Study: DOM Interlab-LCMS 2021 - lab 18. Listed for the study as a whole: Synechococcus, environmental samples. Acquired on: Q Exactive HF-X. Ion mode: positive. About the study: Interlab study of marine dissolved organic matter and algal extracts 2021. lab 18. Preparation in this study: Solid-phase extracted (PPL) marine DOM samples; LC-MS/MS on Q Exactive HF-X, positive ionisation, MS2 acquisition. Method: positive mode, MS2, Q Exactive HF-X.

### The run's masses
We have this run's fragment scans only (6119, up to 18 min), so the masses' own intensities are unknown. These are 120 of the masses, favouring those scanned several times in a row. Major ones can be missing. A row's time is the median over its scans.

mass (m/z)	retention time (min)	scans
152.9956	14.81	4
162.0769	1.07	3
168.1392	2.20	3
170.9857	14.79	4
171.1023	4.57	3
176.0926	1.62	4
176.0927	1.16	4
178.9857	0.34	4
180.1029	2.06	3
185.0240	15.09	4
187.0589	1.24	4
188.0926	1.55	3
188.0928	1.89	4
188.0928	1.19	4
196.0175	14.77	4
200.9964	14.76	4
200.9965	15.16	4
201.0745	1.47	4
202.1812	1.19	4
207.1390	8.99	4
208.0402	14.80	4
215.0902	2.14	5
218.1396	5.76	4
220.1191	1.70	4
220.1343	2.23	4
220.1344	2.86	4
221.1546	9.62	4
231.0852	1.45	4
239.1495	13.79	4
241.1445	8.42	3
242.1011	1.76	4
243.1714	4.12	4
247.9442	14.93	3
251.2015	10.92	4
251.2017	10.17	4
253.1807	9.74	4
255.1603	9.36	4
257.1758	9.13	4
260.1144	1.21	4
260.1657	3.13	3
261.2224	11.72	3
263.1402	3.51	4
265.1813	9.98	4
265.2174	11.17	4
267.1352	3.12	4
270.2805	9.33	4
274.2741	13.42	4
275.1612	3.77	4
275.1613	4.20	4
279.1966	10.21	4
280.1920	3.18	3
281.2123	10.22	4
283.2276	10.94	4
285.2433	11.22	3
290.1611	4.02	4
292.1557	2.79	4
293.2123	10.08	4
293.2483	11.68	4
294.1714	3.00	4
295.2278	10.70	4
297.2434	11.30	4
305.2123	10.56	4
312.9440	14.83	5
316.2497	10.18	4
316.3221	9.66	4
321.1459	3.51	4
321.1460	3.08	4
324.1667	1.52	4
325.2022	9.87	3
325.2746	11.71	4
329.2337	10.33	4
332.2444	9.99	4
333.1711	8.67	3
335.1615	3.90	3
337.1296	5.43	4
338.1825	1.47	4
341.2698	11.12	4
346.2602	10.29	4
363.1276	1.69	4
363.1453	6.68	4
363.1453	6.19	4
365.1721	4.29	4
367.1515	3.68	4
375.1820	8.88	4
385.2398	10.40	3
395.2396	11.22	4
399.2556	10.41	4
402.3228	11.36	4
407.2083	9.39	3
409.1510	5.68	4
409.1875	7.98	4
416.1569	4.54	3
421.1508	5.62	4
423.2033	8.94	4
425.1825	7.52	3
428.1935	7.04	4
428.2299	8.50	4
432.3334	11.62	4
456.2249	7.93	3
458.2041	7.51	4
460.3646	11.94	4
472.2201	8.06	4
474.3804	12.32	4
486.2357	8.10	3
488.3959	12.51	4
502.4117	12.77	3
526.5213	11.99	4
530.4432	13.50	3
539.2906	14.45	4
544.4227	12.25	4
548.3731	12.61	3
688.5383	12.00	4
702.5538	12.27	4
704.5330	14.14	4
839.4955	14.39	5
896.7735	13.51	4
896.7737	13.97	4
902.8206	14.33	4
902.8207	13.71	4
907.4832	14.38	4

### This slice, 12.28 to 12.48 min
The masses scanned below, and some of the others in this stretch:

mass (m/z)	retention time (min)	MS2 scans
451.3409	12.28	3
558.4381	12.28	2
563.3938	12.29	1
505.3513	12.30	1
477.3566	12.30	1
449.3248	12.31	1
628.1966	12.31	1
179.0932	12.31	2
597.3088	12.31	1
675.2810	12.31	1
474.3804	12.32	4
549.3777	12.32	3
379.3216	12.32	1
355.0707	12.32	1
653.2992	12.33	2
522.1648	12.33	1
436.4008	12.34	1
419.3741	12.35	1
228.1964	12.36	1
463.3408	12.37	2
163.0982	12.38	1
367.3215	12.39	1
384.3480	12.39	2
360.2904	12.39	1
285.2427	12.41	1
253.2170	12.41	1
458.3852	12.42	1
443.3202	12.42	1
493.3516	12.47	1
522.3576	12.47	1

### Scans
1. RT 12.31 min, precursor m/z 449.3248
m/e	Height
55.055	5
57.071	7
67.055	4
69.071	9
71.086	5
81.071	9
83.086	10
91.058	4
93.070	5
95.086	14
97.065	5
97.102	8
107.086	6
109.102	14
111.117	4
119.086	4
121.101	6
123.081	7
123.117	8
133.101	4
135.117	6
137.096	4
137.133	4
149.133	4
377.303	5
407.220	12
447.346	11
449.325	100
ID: Fragments with one fitting formula: 149.133 C11H17+, 137.133 C10H17+, 135.117 C10H15+, 133.101 C10H13+, 123.117 C9H15+, 121.101 C9H13+, 119.086 C9H11+, 111.117 C8H15+, 109.102 C8H13+, 107.086 C8H11+, 97.102 C7H13+, 97.065 C6H9O+, 95.086 C7H11+, 93.070 C7H9+, 83.086 C6H11+, 81.071 C6H9+, 71.086 C5H11+, 69.071 C5H9+, 67.055 C5H7+, 57.071 C4H9+, 55.055 C4H7+.

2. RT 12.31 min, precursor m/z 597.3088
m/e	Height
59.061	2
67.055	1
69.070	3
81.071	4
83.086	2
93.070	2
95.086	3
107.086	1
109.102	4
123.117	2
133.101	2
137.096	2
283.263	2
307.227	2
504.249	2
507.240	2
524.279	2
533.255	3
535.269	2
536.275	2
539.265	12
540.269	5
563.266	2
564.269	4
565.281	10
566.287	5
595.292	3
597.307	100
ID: Best ion formula, uncertain: C35H41N4O5+. Estimated probability 0.52.
Peak formulas, by exact mass:
- 59.061 C2H7N2+
- 67.055 C5H7+
- 69.070 C5H9+
- 81.071 C6H9+
- 83.086 C6H11+
- 93.070 C7H9+
- 95.086 C7H11+
- 107.086 C8H11+
- 109.102 C8H13+
- 123.117 C9H15+
- 133.101 C10H13+
- 137.096 C9H13O+
- 307.227 C19H31O3+
- 504.249 C29H34N3O5+ (loss of C6H7N)
- 507.240 C31H31N4O3+ (loss of C4H10O2)
- 524.279 C34H38NO4+ (loss of CH3N3O)
- 533.255 C33H33N4O3+
- 535.269 C33H35N4O3+ (loss of C2H6O2)
- 539.265 C32H35N4O4+ (loss of C3H6O)
- 563.266 C34H35N4O4+
- 565.281 C34H37N4O4+ (loss of CH4O)
- 566.287 C34H38N4O4+•
- 597.307 precursor

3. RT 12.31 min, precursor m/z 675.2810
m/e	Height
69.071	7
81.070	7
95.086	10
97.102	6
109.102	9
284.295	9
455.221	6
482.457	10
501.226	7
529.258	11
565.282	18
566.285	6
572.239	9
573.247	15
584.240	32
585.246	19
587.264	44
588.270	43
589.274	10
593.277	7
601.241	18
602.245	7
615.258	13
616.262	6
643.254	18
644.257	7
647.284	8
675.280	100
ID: C37H40N4NaO7+; most likely C37H40N4O7 as [M+Na]+. No structure assigned. Another ion of the same compound would help confirm this. Estimated probability 0.70.
Peak formulas, by exact mass:
- 69.071 C5H9+
- 81.070 C6H9+
- 95.086 C7H11+
- 97.102 C7H13+
- 109.102 C8H13+
- 573.247 C33H34N4NaO4+ (loss of C4H6O3)
- 601.241 C34H34N4NaO5+ (loss of C3H6O2)
- 615.258 C35H36N4NaO5+ (loss of C2H4O2)
- 643.254 C36H36N4NaO6+ (loss of CH4O)
- 647.284 C36H40N4NaO6+ (loss of CO)
- 675.280 precursor

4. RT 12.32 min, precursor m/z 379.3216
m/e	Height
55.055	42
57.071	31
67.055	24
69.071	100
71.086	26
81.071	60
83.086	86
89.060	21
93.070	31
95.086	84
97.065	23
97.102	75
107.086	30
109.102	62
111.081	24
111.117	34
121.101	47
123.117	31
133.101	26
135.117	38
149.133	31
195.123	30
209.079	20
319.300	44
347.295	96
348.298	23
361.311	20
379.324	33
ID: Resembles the [M+H-H2O]+ spectrum of MG 16:1 (m/z 311.2581); the precursor differs by +C5H8. That gives C24H43O3+. The formula is firmer than the structure.
Peak formulas, by exact mass:
- 55.055 C4H7+
- 57.071 C4H9+
- 67.055 C5H7+
- 69.071 C5H9+
- 71.086 C5H11+
- 81.071 C6H9+
- 83.086 C6H11+
- 93.070 C7H9+
- 95.086 C7H11+
- 97.065 C6H9O+
- 97.102 C7H13+
- 107.086 C8H11+
- 109.102 C8H13+
- 111.081 C7H11O+
- 111.117 C8H15+
- 121.101 C9H13+
- 123.117 C9H15+
- 135.117 C10H15+
- 149.133 C11H17+
- 379.324 precursor

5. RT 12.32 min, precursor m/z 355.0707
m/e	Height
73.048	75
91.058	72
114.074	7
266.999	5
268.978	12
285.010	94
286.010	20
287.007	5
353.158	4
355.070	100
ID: Likely siloxane background ion. Estimated probability 0.95.

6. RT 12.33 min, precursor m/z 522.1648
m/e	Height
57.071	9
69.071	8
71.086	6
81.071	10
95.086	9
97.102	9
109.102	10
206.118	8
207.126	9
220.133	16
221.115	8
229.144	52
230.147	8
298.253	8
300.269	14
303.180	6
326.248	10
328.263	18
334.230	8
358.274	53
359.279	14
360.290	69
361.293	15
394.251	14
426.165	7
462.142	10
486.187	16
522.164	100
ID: Neutral losses: HCl to 486.187, C2H4O2 to 462.142. Fragments with one fitting formula: 109.102 C8H13+, 97.102 C7H13+, 95.086 C7H11+, 81.071 C6H9+, 71.086 C5H11+, 69.071 C5H9+, 57.071 C4H9+.

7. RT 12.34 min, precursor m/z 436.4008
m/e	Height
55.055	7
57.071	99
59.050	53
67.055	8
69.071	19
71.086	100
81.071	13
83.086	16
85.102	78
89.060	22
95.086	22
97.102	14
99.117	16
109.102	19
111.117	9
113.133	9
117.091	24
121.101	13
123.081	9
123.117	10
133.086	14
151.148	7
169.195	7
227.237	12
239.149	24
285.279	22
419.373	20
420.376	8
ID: [M+NH4]+ of C24H50O5; a weak lead is CCCCCCCCCCCCOCC(C)OCC(C)OCC(C)OCC(C)O or something close to it. Estimated probability 0.53. Likely class: Organooxygen compounds.
Peak formulas, by exact mass:
- 55.055 C4H7+
- 57.071 C4H9+
- 59.050 C3H7O+
- 67.055 C5H7+
- 69.071 C5H9+
- 71.086 C5H11+
- 81.071 C6H9+
- 83.086 C6H11+
- 85.102 C6H13+
- 95.086 C7H11+
- 97.102 C7H13+
- 99.117 C7H15+
- 109.102 C8H13+
- 111.117 C8H15+
- 113.133 C8H17+
- 117.091 C6H13O2+
- 121.101 C9H13+
- 123.081 C8H11O+
- 123.117 C9H15+
- 151.148 C11H19+
- 169.195 C12H25+
- 227.237 C15H31O+
- 419.373 C24H51O5+ (loss of NH3)

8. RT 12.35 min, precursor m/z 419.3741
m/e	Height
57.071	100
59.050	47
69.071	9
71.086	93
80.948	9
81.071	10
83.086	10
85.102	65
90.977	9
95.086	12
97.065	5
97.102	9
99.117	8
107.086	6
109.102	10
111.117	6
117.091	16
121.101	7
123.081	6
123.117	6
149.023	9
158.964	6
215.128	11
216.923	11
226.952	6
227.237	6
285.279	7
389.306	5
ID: Elutes with scan 7, and the two masses fit one molecule, C24H50O5, as [M+NH4]+ there and [M+H]+ here. [M+H]+ of C24H50O5; a weak lead is CCCCCCCCCCCCOCC(C)OCC(C)OCC(C)OCC(C)O or something close to it. Estimated probability 0.52. Likely class: Organooxygen compounds.
Peak formulas, by exact mass:
- 57.071 C4H9+
- 59.050 C3H7O+
- 69.071 C5H9+
- 71.086 C5H11+
- 81.071 C6H9+
- 83.086 C6H11+
- 85.102 C6H13+
- 95.086 C7H11+
- 97.065 C6H9O+
- 97.102 C7H13+
- 99.117 C7H15+
- 107.086 C8H11+
- 109.102 C8H13+
- 111.117 C8H15+
- 117.091 C6H13O2+
- 121.101 C9H13+
- 123.081 C8H11O+
- 123.117 C9H15+
- 227.237 C15H31O+ (loss of C9H20O4)
- 285.279 C18H37O2+ (loss of C6H14O3)

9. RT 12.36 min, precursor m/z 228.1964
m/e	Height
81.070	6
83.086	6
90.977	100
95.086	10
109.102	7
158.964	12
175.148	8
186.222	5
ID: The ion is C13H26NO2+. Some main peaks are unassigned, so the spectrum may be mixed.

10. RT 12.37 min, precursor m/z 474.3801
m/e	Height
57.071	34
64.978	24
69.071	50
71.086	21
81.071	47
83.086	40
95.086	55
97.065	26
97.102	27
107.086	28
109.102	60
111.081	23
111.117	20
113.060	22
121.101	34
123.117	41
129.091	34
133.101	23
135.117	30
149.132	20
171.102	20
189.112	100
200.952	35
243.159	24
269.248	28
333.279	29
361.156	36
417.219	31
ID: C26H52NO6+; most likely C26H48O6 as [M+NH4]+. No structure assigned. Estimated probability 0.88.
Peak formulas, by exact mass:
- 57.071 C4H9+
- 69.071 C5H9+
- 71.086 C5H11+
- 81.071 C6H9+
- 83.086 C6H11+
- 95.086 C7H11+
- 97.065 C6H9O+
- 97.102 C7H13+
- 107.086 C8H11+
- 109.102 C8H13+
- 111.081 C7H11O+
- 111.117 C8H15+
- 113.060 C6H9O2+
- 121.101 C9H13+
- 123.117 C9H15+
- 129.091 C7H13O2+
- 133.101 C10H13+
- 135.117 C10H15+
- 149.132 C11H17+
- 171.102 C9H15O3+
- 189.112 C9H17O4+
- 243.159 C13H23O4+
- 269.248 C17H33O2+

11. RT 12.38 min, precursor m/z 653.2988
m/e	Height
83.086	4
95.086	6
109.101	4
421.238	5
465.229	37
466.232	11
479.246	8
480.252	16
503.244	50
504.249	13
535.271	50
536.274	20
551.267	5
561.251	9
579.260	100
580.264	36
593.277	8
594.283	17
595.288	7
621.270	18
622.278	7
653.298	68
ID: Elutes with scan 3, and together they fit one molecule, C37H40N4O7, as [M+Na]+ there and [M+H]+ here. So this ion is probably C37H41N4O7+.
Ranked candidates for C37H40N4O7 [M+H]+:
- C=Cc1c2[nH]c(c1C)C=C1N=C(C(=C(O)C(=O)OC)C3=NC(=CC4=NC(=C2)C(C)=C4CC)C(C)=C3C(=O)OC)C(CCC(=O)OC)C1C (0.13)
- not listed (0.87)
Peak formulas, by exact mass:
- 83.086 C6H11+
- 95.086 C7H11+
- 109.101 C8H13+
- 551.267 C33H35N4O4+ (loss of C4H6O3)
- 561.251 C34H33N4O4+ (loss of C3H8O3)
- 579.260 C34H35N4O5+ (loss of C3H6O2)
- 593.277 C35H37N4O5+ (loss of C2H4O2)
- 621.270 C36H37N4O6+ (loss of CH4O)
- 653.298 precursor

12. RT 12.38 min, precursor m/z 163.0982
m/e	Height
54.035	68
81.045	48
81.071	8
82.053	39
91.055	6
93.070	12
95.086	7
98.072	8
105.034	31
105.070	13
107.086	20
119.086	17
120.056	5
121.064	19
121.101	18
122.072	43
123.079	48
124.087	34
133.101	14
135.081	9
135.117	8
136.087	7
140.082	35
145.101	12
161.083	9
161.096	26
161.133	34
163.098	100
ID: The ion is C8H11N4+. Estimated probability 1.00.
Peak formulas, by exact mass:
- 54.035 C3H4N+ (loss of C5H7N3)
- 81.045 C4H5N2+ (loss of C4H6N2)
- 81.071 C6H9+ (loss of C2H2N4)
- 98.072 C4H8N3+ (loss of C4H3N)
- 120.056 C6H6N3+ (loss of C2H5N)
- 121.064 C6H7N3+•
- 122.072 C6H8N3+ (loss of C2H3N)
- 123.079 C6H9N3+•
- 124.087 C6H10N3+ (loss of C2HN)
- 136.087 C7H10N3+ (loss of HCN)
- 163.098 precursor

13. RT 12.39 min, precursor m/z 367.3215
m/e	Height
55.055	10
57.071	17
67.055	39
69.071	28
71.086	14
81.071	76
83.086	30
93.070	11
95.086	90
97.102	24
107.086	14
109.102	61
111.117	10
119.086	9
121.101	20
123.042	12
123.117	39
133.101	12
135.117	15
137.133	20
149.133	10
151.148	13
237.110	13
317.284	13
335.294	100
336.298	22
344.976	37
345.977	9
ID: Tentatively the lipid FA 22:2;O methyl ester (C23H42O3, [M+H]+). Estimated probability 0.55.
Peak formulas, by exact mass:
- 55.055 C4H7+
- 57.071 C4H9+
- 67.055 C5H7+
- 69.071 C5H9+
- 71.086 C5H11+
- 81.071 C6H9+
- 83.086 C6H11+
- 93.070 C7H9+
- 95.086 C7H11+
- 97.102 C7H13+
- 107.086 C8H11+
- 109.102 C8H13+
- 111.117 C8H15+
- 119.086 C9H11+
- 121.101 C9H13+
- 123.117 C9H15+
- 133.101 C10H13+
- 135.117 C10H15+
- 137.133 C10H17+
- 149.133 C11H17+
- 151.148 C11H19+
- 317.284 C22H37O+
- 335.294 C22H39O2+ (loss of CH4O)

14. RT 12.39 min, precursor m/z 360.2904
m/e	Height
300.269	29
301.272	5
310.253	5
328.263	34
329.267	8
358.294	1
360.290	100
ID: The ion is C23H38NO2+. Estimated probability 0.99.
Peak formulas, by exact mass:
- 300.269 C21H34N+ (loss of C2H4O2)
- 310.253 C22H32N+
- 328.263 C22H34NO+ (loss of CH4O)
- 360.290 precursor

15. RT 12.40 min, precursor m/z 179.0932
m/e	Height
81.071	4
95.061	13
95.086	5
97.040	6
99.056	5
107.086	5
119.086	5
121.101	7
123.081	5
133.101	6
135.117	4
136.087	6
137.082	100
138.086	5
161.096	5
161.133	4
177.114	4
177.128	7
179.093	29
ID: C8H11N4O+; most likely C8H10N4O as [M+H]+. No structure assigned. Estimated probability 0.82.
Peak formulas, by exact mass:
- 81.071 C6H9+ (loss of C2H2N4O)
- 95.061 C5H7N2+ (loss of C3H4N2O)
- 97.040 C4H5N2O+ (loss of C4H6N2)
- 99.056 C4H7N2O+ (loss of C4H4N2)
- 136.087 C7H10N3+ (loss of HNCO)
- 137.082 C6H9N4+ (loss of C2H2O)
- 179.093 precursor

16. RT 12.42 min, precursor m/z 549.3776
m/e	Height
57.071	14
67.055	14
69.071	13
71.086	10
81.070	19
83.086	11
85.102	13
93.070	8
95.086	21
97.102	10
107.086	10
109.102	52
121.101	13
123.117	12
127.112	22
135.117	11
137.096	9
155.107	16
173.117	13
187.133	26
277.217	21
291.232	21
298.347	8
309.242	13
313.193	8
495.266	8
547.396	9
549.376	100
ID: Best ion formula, uncertain: C30H54NaO7+. Another ion of the same compound would help confirm this. Estimated probability 0.68.
Peak formulas, by exact mass:
- 57.071 C4H9+
- 67.055 C5H7+
- 69.071 C5H9+
- 71.086 C5H11+
- 81.070 C6H9+
- 83.086 C6H11+
- 85.102 C6H13+
- 93.070 C7H9+
- 95.086 C7H11+
- 97.102 C7H13+
- 107.086 C8H11+
- 109.102 C8H13+
- 121.101 C9H13+
- 123.117 C9H15+
- 127.112 C8H15O+
- 135.117 C10H15+
- 137.096 C9H13O+
- 155.107 C9H15O2+
- 173.117 C9H17O3+
- 187.133 C10H19O3+
- 277.217 C18H29O2+
- 549.376 precursor

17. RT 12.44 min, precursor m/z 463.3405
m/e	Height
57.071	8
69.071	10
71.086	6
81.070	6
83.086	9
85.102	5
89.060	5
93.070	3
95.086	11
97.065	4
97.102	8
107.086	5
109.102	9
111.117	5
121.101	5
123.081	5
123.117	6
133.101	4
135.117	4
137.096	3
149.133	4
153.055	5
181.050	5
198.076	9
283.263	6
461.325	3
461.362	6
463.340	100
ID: C26H48NaO5+; most likely C26H48O5 as [M+Na]+. No structure assigned. Another ion of the same compound would help confirm this. Estimated probability 0.84.
Peak formulas, by exact mass:
- 57.071 C4H9+
- 69.071 C5H9+
- 71.086 C5H11+
- 81.070 C6H9+
- 83.086 C6H11+
- 85.102 C6H13+
- 93.070 C7H9+
- 95.086 C7H11+
- 97.065 C6H9O+
- 97.102 C7H13+
- 107.086 C8H11+
- 109.102 C8H13+
- 111.117 C8H15+
- 121.101 C9H13+
- 123.081 C8H11O+
- 123.117 C9H15+
- 133.101 C10H13+
- 135.117 C10H15+
- 137.096 C9H13O+
- 149.133 C11H17+
- 153.055 C8H9O3+
- 283.263 C18H35O2+ (loss of C8H13NaO3)
- 463.340 precursor

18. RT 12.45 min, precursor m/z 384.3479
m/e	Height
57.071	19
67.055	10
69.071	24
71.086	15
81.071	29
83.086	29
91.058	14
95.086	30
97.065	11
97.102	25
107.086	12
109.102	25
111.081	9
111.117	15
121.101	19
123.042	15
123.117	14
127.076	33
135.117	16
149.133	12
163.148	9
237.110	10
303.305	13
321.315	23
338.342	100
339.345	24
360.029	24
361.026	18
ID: The ion is C23H46NO3+. Estimated probability 0.96.
Peak formulas, by exact mass:
- 57.071 C4H9+
- 67.055 C5H7+
- 69.071 C5H9+
- 71.086 C5H11+
- 81.071 C6H9+
- 83.086 C6H11+
- 95.086 C7H11+
- 97.065 C6H9O+
- 97.102 C7H13+
- 107.086 C8H11+
- 109.102 C8H13+
- 111.081 C7H11O+
- 111.117 C8H15+
- 121.101 C9H13+
- 123.117 C9H15+
- 127.076 C7H11O2+
- 135.117 C10H15+
- 149.133 C11H17+
- 163.148 C12H19+
- 303.305 C22H39+
- 321.315 C22H41O+ (loss of CH5NO2)
- 338.342 C22H44NO+ (loss of CH2O2)

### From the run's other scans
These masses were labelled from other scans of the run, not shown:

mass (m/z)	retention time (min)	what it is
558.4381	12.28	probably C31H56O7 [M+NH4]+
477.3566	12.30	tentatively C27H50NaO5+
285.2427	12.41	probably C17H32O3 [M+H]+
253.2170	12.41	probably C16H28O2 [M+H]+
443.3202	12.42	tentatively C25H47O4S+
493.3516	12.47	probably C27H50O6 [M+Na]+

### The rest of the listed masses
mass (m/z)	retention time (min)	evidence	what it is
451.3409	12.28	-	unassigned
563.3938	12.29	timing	probably [M+Na]+ of the molecule that gives 558.4381 (C31H56O7)
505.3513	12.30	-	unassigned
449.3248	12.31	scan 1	unassigned
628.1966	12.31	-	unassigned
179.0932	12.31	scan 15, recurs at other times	probably C8H10N4O [M+H]+ (perhaps background, or a peak's tail)
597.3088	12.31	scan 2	tentatively C35H41N4O5+
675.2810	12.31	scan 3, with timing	probably [M+Na]+ of the molecule that gives 653.2992 (C37H40N4O7)
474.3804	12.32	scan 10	probably C26H48O6 [M+NH4]+
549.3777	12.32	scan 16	tentatively C30H54NaO7+
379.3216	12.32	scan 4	C24H43O3+
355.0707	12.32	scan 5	probably a siloxane background ion
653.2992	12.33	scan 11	probably C37H40N4O7 [M+H]+
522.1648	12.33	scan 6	unassigned
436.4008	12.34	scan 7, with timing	probably [M+NH4]+ of the molecule that gives 419.3741 (tentatively CCCCCCCCCCCCOCC(C)OCC(C)OCC(C)OCC(C)O or an isomer), usually a lab contaminant
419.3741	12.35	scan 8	tentatively CCCCCCCCCCCCOCC(C)OCC(C)OCC(C)OCC(C)O or an isomer, C24H50O5 [M+H]+, usually a lab contaminant
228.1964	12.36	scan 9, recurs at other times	probably C13H26NO2+ (the spectrum may be mixed) (perhaps background, or a peak's tail)
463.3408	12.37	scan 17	probably C26H48O5 [M+Na]+
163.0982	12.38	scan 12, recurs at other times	C8H11N4+ (perhaps background, or a peak's tail)
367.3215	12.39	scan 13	tentatively FA 22:2;O methyl ester, C23H42O3 [M+H]+
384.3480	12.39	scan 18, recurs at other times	C23H46NO3+ (perhaps background, or a peak's tail)
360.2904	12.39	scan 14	C23H38NO2+
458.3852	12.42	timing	probably [M+NH4]+ of the molecule that gives 463.3408 (C26H48O5)
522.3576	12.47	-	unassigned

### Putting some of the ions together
- At 12.28 min, 2 masses probably come from one molecule, C31H56O7: 558.4381 [M+NH4]+ and 563.3938 [M+Na]+.
- At 12.33 min, 2 masses probably come from one molecule, C37H40N4O7: 653.2992 [M+H]+ and 675.2810 [M+Na]+.
- At 12.35 min, 2 masses probably come from one molecule, tentatively CCCCCCCCCCCCOCC(C)OCC(C)OCC(C)OCC(C)O or an isomer (C24H50O5), usually a lab contaminant: 419.3741 [M+H]+ and 436.4008 [M+NH4]+.
- At 12.37 min, 2 masses probably come from one molecule, C26H48O5: 463.3408 [M+Na]+ and 458.3852 [M+NH4]+.